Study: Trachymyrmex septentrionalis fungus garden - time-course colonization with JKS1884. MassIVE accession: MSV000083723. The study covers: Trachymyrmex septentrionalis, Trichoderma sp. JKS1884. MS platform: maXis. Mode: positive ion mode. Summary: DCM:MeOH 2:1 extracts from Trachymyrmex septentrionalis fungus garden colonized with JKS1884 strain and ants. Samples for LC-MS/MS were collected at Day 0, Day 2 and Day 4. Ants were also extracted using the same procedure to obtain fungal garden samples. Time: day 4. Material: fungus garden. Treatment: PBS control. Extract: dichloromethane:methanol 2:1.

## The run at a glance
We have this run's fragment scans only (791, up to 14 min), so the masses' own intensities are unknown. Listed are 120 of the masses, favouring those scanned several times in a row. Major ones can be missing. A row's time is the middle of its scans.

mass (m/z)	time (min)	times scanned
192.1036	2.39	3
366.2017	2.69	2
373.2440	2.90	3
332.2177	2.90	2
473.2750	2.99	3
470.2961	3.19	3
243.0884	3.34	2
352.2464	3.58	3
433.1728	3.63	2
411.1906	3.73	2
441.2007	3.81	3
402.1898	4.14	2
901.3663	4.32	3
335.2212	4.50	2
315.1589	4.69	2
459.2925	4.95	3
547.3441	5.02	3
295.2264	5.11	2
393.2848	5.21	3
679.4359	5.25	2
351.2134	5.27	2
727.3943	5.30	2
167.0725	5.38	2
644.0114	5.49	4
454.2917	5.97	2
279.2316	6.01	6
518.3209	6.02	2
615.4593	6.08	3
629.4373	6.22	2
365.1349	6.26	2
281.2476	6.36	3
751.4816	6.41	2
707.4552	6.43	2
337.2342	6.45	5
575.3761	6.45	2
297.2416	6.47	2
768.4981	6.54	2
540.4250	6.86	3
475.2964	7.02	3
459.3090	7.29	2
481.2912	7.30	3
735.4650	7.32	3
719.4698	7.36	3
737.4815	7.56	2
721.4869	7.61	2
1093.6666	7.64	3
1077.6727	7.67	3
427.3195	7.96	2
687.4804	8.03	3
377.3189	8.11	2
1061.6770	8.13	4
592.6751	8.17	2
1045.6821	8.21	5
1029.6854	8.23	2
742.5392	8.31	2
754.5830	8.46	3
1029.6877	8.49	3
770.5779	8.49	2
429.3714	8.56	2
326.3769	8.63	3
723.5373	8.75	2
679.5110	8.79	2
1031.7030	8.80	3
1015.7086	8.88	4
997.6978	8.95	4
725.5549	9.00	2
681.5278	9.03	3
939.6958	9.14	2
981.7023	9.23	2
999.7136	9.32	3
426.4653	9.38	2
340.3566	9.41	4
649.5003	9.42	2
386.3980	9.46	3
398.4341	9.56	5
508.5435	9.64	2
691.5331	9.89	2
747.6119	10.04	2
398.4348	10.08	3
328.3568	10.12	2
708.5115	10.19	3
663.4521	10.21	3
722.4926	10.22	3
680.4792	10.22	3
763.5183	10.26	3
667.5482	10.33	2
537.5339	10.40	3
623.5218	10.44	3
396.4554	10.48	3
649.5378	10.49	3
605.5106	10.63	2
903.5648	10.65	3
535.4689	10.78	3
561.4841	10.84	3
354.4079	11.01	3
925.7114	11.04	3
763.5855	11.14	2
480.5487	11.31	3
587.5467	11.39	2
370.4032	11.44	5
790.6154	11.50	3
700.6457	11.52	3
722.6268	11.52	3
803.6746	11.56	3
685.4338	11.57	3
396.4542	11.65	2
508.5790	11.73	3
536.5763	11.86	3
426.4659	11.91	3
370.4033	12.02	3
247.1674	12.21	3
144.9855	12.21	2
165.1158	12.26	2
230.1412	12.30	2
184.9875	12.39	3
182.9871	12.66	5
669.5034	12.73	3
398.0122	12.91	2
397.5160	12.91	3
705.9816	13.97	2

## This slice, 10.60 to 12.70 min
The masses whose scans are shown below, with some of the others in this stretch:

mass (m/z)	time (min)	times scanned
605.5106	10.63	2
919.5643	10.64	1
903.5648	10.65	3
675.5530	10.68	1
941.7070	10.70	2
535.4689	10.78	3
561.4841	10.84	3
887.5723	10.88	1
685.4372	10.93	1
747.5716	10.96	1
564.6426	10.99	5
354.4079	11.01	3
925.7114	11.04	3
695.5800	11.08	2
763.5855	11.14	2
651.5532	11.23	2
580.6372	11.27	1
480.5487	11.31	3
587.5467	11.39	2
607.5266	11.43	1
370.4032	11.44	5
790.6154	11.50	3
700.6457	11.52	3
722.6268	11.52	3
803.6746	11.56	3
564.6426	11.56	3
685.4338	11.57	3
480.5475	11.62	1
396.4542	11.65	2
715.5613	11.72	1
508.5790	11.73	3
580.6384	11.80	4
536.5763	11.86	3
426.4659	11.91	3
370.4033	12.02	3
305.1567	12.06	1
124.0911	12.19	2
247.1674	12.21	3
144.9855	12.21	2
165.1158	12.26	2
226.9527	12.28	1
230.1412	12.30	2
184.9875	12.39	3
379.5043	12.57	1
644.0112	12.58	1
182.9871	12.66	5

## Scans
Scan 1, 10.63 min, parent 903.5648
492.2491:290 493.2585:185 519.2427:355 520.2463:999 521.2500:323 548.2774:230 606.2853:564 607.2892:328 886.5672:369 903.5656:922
Best ion formula, uncertain: C55H75N4O7+. This spectrum alone may not be enough to confirm it.
Assigned peaks: m/z 520.2463 C29H34N3O6+; m/z 548.2774 C31H38N3O6+; m/z 606.2853 C38H40NO6+; m/z 886.5672 C55H74N4O6+•; m/z 903.5656 precursor

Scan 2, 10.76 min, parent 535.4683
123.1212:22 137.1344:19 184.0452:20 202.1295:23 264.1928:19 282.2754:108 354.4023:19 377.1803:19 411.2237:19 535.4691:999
Best ion formula, uncertain: C32H64NaO4+. Another ion of the same compound would help confirm this.

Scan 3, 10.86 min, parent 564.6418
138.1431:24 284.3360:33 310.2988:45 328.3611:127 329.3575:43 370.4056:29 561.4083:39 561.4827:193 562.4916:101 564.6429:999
The ion is C39H82N+. A better scan would help confirm this.

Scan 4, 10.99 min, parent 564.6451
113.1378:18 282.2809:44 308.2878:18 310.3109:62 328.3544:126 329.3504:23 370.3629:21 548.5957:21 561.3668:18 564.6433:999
Best ion formula, uncertain: C39H82N+. A better scan would help confirm this.

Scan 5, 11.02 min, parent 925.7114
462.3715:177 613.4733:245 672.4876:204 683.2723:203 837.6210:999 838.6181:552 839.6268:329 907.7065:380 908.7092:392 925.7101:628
Best ion formula, uncertain: C55H98NaO9+.
Assigned peaks: m/z 613.4733 C35H65O8+; m/z 837.6210 C50H86NaO8+ (C5H12O lost); m/z 907.7065 C55H96NaO8+ (H2O lost); m/z 908.7092 C55H97NaO8+•; m/z 925.7101 precursor

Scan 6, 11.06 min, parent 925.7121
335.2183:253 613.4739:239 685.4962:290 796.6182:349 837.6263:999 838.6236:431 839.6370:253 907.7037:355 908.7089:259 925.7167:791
Best ion formula, uncertain: C55H98NaO9+.
Assigned peaks: m/z 613.4739 C35H65O8+; m/z 796.6182 C48H85NaO7+•; m/z 837.6263 C50H86NaO8+ (C5H12O lost); m/z 839.6370 C50H88NaO8+ (C5H10O lost); m/z 907.7037 C55H96NaO8+ (H2O lost); m/z 908.7089 C55H97NaO8+•; m/z 925.7167 precursor

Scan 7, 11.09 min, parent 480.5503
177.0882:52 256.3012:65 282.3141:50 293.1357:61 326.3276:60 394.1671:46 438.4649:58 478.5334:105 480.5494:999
Best ion formula, uncertain: C33H70N+. A better scan would help confirm this.

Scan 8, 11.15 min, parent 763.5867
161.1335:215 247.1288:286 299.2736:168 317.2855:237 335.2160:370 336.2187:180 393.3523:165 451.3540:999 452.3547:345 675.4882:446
Small ions: 161.1335 C12H17+.

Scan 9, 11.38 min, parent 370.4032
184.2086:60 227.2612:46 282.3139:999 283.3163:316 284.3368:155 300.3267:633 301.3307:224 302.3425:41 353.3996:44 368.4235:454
Best ion formula, uncertain: C24H52NO+. A better scan would help confirm this.

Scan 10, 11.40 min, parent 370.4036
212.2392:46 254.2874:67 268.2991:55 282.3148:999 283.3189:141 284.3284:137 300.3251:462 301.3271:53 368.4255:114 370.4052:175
Best ion formula, uncertain: C24H52NO+. A better scan would help confirm this.

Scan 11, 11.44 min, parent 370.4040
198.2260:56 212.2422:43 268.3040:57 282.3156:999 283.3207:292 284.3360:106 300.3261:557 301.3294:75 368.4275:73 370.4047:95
Best ion formula, uncertain: C24H52NO+. A better scan would help confirm this.
Assigned peaks: m/z 282.3156 C19H40N+ (C5H12O lost); m/z 300.3261 C19H42NO+ (C5H10 lost); m/z 370.4047 precursor

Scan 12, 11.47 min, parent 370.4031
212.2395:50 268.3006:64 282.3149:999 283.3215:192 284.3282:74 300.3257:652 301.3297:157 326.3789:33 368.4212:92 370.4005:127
Best ion formula, uncertain: C24H52NO+. A better scan would help confirm this.

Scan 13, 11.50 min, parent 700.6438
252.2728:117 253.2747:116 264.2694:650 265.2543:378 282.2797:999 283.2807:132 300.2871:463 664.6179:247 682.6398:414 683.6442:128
Ion C42H86NO6+, likely [M+H]+ of C42H85NO6; structure open. Likely class: Sphingolipids.
Assigned peaks: m/z 264.2694 C18H34N+; m/z 265.2543 C18H33O+; m/z 282.2797 C18H36NO+; m/z 682.6398 C42H84NO5+ (H2O lost)

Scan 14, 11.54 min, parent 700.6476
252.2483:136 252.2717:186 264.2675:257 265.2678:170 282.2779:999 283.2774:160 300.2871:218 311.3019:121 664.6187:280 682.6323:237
The ion is C42H86NO6+. A better scan would help confirm this.

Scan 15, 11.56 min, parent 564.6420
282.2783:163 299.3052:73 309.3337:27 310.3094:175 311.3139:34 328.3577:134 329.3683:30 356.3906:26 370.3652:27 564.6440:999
Best ion formula, uncertain: C39H82N+.

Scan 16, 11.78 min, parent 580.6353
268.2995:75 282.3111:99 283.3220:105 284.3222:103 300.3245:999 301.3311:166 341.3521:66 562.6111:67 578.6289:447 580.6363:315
Best ion formula, uncertain: C39H82NO+. A better scan would help confirm this.

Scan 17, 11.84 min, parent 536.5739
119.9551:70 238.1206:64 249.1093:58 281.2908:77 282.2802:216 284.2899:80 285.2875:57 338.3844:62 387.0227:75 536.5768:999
Best ion formula, uncertain: C36H74NO+. A better scan would help confirm this.

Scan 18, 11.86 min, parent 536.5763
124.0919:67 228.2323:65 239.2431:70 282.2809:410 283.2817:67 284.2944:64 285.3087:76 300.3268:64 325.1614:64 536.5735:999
Ranked ion formulas (unconfirmed): C36H74NO+ 0.38.

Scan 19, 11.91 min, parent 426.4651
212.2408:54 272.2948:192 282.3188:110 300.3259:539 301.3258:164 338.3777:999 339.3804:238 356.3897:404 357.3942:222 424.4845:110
Best ion formula, uncertain: C28H60NO+. A better scan would help confirm this.
Assigned peaks: m/z 272.2948 C17H38NO+ (C11H22 lost); m/z 282.3188 C19H40N+ (C9H20O lost); m/z 300.3259 C19H42NO+ (C9H18 lost); m/z 338.3777 C23H48N+ (C5H12O lost); m/z 356.3897 C23H50NO+ (C5H10 lost)

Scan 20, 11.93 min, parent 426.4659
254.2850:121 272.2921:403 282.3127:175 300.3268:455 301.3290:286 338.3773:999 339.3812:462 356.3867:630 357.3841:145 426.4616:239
Best ion formula, uncertain: C28H60NO+. A better scan would help confirm this.

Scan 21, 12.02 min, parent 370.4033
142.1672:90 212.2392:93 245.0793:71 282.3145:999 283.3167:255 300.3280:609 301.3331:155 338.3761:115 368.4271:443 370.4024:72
Best ion formula, uncertain: C24H52NO+. A better scan would help confirm this.

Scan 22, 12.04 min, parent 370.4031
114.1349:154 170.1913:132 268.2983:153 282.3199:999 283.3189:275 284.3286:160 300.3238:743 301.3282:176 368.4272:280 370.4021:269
Best ion formula, uncertain: C24H52NO+. A better scan would help confirm this. Some main peaks are unassigned, so the spectrum may be mixed.

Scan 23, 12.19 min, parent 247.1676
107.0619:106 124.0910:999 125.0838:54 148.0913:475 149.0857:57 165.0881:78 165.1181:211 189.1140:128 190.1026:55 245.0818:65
Best ion formula, uncertain: C12H19N6+. Another ion of the same compound would help confirm this. Some main peaks are unassigned, so the spectrum may be mixed.

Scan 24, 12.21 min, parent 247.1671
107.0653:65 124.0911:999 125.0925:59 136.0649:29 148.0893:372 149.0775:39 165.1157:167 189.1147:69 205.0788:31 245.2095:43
Best ion formula, uncertain: C12H19N6+. Another ion of the same compound would help confirm this. Some main peaks are unassigned, so the spectrum may be mixed.

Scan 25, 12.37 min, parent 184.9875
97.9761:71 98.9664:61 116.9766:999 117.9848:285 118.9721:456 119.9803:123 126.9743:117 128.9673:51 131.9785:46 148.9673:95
Likely inorganic or metal-containing ion.

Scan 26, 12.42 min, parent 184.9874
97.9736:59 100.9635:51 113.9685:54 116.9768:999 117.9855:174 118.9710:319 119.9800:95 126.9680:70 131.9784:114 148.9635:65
Likely inorganic or metal-containing ion.

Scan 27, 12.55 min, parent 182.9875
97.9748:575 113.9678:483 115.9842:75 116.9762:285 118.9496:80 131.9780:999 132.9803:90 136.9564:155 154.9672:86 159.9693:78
Likely inorganic or metal-containing ion.

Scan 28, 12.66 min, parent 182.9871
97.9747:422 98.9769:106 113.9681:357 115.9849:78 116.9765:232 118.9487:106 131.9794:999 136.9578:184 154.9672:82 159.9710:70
Likely inorganic or metal-containing ion.

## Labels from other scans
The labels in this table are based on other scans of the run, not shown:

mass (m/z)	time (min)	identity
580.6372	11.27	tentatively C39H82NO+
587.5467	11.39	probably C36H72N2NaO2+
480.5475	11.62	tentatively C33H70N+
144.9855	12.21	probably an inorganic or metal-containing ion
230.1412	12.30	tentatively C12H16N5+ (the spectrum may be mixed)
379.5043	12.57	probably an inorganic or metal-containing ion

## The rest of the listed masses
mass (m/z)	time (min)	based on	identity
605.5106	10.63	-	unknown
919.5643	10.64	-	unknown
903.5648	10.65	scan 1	tentatively C55H75N4O7+
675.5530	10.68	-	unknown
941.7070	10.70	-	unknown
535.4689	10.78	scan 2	tentatively C32H64NaO4+
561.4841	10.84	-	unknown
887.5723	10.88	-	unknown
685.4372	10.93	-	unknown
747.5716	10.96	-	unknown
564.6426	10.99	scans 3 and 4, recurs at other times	probably C39H82N+ (perhaps background, or a peak's tail)
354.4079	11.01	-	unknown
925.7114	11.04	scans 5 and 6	tentatively C55H98NaO9+
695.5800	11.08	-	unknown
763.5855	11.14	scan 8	unknown
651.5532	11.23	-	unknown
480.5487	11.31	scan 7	tentatively C33H70N+
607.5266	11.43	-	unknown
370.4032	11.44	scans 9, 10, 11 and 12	tentatively C24H52NO+
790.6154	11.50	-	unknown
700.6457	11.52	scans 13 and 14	probably C42H85NO6 [M+H]+
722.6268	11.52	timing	probably [M+Na]+ of the molecule that gives 700.6457 (C42H85NO6)
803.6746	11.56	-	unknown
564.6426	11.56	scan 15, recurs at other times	tentatively C39H82N+ (perhaps background, or a peak's tail)
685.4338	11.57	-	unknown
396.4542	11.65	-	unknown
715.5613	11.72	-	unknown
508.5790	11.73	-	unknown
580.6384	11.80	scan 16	tentatively C39H82NO+
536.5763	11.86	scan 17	tentatively C36H74NO+
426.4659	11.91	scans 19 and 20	tentatively C28H60NO+
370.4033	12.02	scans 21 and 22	tentatively C24H52NO+
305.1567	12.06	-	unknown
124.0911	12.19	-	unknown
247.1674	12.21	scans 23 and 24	tentatively C12H19N6+ (the spectrum may be mixed)
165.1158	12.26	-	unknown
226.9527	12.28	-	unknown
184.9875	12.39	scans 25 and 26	probably an inorganic or metal-containing ion
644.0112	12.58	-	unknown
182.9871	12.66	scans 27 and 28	probably an inorganic or metal-containing ion

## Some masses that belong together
- At 11.52 min, 2 masses probably come from one molecule, C42H85NO6: 700.6457 [M+H]+ and 722.6268 [M+Na]+.